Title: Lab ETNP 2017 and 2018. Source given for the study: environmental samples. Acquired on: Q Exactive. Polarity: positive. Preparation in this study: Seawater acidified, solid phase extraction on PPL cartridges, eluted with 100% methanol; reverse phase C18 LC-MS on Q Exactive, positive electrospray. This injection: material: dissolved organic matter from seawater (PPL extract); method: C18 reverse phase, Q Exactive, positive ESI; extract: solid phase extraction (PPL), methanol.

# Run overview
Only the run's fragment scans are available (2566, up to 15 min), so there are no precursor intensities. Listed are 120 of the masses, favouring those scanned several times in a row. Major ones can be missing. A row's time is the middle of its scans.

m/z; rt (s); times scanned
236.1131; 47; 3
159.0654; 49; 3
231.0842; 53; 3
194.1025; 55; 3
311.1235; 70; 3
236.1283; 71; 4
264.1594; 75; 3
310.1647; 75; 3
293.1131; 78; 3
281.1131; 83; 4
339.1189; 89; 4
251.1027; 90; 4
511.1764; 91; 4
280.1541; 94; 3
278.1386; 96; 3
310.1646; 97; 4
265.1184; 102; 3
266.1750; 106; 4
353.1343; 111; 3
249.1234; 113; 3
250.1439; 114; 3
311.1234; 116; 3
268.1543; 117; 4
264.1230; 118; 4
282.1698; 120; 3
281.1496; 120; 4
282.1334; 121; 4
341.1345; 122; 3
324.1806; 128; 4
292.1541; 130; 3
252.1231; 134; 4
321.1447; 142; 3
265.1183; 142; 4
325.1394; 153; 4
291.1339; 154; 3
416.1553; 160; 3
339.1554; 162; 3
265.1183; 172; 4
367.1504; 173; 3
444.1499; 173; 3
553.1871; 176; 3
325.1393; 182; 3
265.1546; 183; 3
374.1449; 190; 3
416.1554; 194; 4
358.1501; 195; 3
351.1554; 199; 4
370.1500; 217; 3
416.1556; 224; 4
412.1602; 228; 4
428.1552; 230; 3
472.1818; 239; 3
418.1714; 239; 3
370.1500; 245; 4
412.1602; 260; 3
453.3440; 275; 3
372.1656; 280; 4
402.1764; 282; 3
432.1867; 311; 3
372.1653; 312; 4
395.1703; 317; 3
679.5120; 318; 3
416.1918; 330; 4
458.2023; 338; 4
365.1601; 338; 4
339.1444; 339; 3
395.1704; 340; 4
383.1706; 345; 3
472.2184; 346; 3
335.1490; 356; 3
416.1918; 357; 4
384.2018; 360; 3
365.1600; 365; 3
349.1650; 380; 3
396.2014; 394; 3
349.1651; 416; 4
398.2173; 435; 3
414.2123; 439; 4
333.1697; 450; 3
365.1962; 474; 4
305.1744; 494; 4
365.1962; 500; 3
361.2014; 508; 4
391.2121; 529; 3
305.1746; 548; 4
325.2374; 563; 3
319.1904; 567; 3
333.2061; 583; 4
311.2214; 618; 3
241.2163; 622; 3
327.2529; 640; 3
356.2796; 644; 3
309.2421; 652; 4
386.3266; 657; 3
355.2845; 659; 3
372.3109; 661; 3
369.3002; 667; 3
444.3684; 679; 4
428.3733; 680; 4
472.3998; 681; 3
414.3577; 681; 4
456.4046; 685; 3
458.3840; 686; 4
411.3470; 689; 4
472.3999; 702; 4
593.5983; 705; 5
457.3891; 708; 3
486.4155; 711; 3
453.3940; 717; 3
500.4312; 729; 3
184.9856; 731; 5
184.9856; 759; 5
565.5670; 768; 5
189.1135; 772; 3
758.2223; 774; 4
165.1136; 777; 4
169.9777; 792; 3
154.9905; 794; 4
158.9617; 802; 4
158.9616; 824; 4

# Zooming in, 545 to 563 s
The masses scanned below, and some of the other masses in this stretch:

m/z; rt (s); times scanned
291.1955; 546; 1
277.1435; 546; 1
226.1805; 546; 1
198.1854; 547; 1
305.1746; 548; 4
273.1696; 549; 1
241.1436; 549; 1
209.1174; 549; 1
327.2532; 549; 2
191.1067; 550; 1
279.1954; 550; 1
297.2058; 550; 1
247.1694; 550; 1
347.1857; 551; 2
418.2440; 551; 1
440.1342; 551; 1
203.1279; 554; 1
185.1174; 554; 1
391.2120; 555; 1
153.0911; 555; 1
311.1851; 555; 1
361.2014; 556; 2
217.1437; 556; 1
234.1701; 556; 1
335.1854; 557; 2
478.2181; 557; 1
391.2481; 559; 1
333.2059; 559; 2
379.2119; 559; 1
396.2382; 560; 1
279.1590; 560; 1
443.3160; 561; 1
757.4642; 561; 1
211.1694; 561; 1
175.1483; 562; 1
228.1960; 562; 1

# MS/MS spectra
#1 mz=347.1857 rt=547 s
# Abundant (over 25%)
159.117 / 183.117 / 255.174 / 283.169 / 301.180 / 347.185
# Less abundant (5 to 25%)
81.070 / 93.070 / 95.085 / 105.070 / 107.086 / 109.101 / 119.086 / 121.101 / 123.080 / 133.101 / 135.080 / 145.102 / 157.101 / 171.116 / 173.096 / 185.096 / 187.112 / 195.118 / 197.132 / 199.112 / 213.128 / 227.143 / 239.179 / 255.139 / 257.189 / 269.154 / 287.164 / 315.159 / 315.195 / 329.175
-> Ion formula C20H27O5+; adduct and structure open.

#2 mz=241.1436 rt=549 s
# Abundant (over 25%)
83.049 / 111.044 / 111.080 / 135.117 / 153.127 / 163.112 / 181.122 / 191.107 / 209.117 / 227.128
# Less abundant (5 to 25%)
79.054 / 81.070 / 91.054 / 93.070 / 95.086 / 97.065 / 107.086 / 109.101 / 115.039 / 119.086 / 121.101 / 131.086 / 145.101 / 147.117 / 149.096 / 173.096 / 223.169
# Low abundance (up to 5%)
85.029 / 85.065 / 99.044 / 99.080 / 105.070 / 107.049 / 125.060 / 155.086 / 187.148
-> Ion formula C13H21O4+; adduct and structure open.

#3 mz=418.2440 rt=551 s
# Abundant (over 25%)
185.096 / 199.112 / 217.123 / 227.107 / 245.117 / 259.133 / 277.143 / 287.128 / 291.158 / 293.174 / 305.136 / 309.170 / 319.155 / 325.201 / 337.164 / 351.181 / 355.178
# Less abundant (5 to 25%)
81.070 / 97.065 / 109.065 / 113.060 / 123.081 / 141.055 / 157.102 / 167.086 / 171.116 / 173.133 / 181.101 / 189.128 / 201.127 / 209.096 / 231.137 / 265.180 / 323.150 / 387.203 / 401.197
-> Losses from the precursor: CH5N to 387.203. Likely formula C20H32O8 ([M+NH4]+, ion C20H36NO8+).

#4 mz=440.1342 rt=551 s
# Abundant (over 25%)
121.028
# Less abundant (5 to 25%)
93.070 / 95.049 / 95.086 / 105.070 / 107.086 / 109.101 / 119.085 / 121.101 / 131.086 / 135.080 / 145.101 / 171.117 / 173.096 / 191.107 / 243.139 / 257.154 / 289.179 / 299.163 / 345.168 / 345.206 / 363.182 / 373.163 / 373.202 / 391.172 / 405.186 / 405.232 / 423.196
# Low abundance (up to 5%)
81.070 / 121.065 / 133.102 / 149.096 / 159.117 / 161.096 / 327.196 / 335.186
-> Fragments with one fitting formula: 135.080 C9H11O+, 121.101 C9H13+, 119.085 C9H11+, 109.101 C8H13+, 107.086 C8H11+.

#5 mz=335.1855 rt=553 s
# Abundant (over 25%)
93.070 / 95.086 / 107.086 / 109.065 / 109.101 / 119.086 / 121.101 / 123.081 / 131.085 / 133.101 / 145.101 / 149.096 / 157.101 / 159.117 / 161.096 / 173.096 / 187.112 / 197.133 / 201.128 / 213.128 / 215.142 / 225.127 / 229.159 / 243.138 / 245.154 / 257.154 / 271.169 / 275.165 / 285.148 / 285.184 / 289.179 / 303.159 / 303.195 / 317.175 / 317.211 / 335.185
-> Ion formula C19H27O5+; adduct and structure open.

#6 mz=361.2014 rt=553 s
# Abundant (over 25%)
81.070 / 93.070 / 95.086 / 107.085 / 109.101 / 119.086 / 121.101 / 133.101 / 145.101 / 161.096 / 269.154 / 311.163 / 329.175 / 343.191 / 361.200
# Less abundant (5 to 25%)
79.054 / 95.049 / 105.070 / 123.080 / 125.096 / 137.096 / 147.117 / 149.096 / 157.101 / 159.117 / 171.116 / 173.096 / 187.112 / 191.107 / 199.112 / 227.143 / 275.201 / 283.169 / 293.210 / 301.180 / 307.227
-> Ion formula C21H29O5+; adduct and structure open.

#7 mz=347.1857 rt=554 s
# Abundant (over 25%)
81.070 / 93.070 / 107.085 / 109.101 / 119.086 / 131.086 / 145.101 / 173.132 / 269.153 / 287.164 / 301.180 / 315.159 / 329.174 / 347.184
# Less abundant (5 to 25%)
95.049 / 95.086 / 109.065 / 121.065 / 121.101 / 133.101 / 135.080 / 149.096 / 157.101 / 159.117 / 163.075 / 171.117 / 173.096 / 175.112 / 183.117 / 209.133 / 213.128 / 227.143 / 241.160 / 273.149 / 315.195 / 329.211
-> Ion formula C20H27O5+; adduct and structure open.

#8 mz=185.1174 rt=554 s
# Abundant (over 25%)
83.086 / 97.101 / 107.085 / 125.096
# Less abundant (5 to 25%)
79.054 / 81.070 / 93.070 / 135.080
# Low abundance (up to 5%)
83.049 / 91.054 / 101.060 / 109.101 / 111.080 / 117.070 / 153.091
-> Losses from the precursor: C2H4O2 to 125.096. [M+H-H2O]+ of C10H18O4; best candidate, uncertain: COC(=O)CCCCCCCC(=O)O.
Ranked candidates for C10H18O4 [M+H-H2O]+:
- COC(=O)CCCCCCCC(=O)O, p=60%
- Sebacic acid, O=C(O)CCCCCCCCC(=O)O, p=6%
- other, p=34%

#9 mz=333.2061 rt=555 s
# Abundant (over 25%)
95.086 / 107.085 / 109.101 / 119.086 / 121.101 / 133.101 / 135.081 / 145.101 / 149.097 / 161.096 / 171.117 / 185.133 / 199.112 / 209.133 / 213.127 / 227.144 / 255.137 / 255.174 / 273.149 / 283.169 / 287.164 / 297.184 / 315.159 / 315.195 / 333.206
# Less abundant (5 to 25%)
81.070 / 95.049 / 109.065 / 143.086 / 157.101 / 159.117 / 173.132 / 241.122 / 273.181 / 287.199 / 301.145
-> Ion formula C20H29O4+; adduct and structure open.

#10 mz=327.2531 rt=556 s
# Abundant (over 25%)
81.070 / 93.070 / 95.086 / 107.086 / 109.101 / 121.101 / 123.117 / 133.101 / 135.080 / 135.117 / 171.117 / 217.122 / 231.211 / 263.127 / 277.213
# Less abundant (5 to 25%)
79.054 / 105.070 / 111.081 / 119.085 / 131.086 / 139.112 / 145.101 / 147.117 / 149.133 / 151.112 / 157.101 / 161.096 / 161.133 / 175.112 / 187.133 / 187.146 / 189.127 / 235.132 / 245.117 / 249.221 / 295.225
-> Likely formula C19H34O4 ([M+H]+, ion C19H35O4+).

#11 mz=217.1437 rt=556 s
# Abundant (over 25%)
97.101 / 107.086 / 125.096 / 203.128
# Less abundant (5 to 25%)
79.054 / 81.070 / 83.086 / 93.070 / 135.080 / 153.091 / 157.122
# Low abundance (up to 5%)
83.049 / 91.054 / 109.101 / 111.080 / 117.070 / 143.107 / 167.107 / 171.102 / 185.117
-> [M+H]+ of C11H20O4, probably Dimethyl azelate, COC(=O)CCCCCCCC(=O)OC.
Ranked candidates for C11H20O4 [M+H]+:
- Dimethyl azelate, COC(=O)CCCCCCCC(=O)OC, p=71%
- 10-Methoxy-10-oxodecanoic acid, COC(=O)CCCCCCCCC(=O)O, p=4%
- other, p=25%

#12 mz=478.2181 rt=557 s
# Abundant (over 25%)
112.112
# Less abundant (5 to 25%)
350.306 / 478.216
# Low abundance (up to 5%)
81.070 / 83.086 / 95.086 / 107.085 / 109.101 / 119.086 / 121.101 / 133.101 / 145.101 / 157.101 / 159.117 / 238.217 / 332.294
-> Fragments with one fitting formula: 112.112 C7H14N+. Ranked ion formulas (unconfirmed): C23H32N3O8+ 0.30.

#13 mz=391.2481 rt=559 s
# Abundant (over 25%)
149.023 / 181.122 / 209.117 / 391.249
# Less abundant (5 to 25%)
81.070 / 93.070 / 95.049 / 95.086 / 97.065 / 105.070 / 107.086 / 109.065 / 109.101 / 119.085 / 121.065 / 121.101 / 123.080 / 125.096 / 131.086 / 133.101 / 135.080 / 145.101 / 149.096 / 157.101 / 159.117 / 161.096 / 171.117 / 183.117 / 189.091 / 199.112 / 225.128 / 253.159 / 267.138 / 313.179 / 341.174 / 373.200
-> Best ion formula, uncertain: C23H35O5+.

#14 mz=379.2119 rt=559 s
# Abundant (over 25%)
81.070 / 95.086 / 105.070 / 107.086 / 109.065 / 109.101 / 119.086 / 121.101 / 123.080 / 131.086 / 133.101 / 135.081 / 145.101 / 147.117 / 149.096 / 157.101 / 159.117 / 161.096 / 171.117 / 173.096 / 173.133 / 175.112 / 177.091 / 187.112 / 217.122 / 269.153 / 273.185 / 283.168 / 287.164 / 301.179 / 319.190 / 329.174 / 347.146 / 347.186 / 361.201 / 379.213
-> Losses from the precursor: H2O to 361.201, CH4O to 347.186, C2H4O2 to 319.190. Likely formula C21H30O6 ([M+H]+, ion C21H31O6+).

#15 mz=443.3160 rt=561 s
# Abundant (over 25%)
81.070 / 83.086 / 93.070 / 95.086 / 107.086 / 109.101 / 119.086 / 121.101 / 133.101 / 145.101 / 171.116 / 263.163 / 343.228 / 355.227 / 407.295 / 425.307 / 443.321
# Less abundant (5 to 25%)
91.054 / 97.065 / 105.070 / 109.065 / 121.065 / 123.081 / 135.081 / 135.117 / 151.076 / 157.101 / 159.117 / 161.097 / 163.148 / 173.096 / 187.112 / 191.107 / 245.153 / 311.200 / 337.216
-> Losses from the precursor: 2 H2O to 407.295. Ion formula C28H43O4+; adduct and structure open.

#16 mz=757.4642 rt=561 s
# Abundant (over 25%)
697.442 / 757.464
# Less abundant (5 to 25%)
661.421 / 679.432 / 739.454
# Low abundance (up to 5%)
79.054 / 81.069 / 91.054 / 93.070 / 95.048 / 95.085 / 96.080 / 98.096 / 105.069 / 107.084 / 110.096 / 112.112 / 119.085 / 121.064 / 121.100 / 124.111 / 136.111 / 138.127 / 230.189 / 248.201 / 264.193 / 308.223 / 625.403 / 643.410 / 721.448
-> Losses from the precursor: H2O to 739.454, C2H4O2 to 697.442. Likely formula C42H64N2O10 ([M+H]+, ion C42H65N2O10+).
Ranked candidates for C42H64N2O10 [M+H]+:
- CNCCNCC1(O)C2OC(=O)C=C2C2C(CC3(O)C2(C)CCC2C3(O)CC3CC(C(C)C4CCCC4)CCC4C(O)CCC2(C=O)C34OC(C)=O)C1O (in silico), p=5%
- CNCCNCC1(O)C2OC(=O)C=C2C2C(CC3(OC(C)=O)C2(C)CCC2C3(O)CC3CC(C(C)C4CCCC4)CCC4C(O)CCC2(C=O)C34O)C1O (in silico), p=3%
- CNCCNCC1(O)C2OC(=O)C=C2C2C(CC3(O)C2(C)CCC2C3(O)CC3CC(C(C)C4CCCC4)CCC4C(OC(C)=O)CCC2(C=O)C34O)C1O (in silico), p=3%
- other, p=89%

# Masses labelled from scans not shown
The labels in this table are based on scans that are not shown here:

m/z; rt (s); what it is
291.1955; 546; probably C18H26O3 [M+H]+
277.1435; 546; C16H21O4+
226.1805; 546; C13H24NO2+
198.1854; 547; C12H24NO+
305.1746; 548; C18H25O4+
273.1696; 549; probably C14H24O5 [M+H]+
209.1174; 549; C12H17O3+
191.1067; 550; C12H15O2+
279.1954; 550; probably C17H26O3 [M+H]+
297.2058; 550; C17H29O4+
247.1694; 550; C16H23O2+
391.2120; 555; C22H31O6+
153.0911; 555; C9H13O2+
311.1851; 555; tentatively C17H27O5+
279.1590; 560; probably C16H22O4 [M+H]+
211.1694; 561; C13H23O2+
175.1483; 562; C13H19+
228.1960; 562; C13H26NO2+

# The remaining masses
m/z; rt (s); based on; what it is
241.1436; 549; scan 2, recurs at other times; C13H21O4+ (perhaps background, or a peak's tail)
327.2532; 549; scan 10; probably C19H34O4 [M+H]+
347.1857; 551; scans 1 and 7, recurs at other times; C20H27O5+ (perhaps background, or a peak's tail)
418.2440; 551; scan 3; probably C20H32O8 [M+NH4]+
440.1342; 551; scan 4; no label
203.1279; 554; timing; probably [M+H]+ of the molecule that gives 185.1174 (tentatively COC(=O)CCCCCCCC(=O)O)
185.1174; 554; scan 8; tentatively COC(=O)CCCCCCCC(=O)O, C10H18O4 [M+H-H2O]+
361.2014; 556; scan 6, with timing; probably [M+H-H2O]+ of the molecule that gives 379.2119 (C21H30O6)
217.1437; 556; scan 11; likely Dimethyl azelate, C11H20O4 [M+H]+
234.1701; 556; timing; probably [M+NH4]+ of the molecule that gives 217.1437 (likely Dimethyl azelate)
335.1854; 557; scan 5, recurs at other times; C19H27O5+ (perhaps background, or a peak's tail)
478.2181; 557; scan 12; no label
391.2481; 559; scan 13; tentatively C23H35O5+
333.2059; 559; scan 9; C20H29O4+
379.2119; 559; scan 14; probably C21H30O6 [M+H]+
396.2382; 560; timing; probably [M+NH4]+ of the molecule that gives 379.2119 (C21H30O6)
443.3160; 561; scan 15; C28H43O4+
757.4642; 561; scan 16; probably C42H64N2O10 [M+H]+

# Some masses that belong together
- At 554 s, 2 masses probably come from one molecule, tentatively COC(=O)CCCCCCCC(=O)O (C10H18O4): 185.1174 [M+H-H2O]+ and 203.1279 [M+H]+.
- At 556 s, 2 masses probably come from one molecule, likely Dimethyl azelate (C11H20O4): 217.1437 [M+H]+ and 234.1701 [M+NH4]+.
- At 559 s, 3 masses probably come from one molecule, C21H30O6: 379.2119 [M+H]+, 396.2382 [M+NH4]+ and 361.2014 [M+H-H2O]+.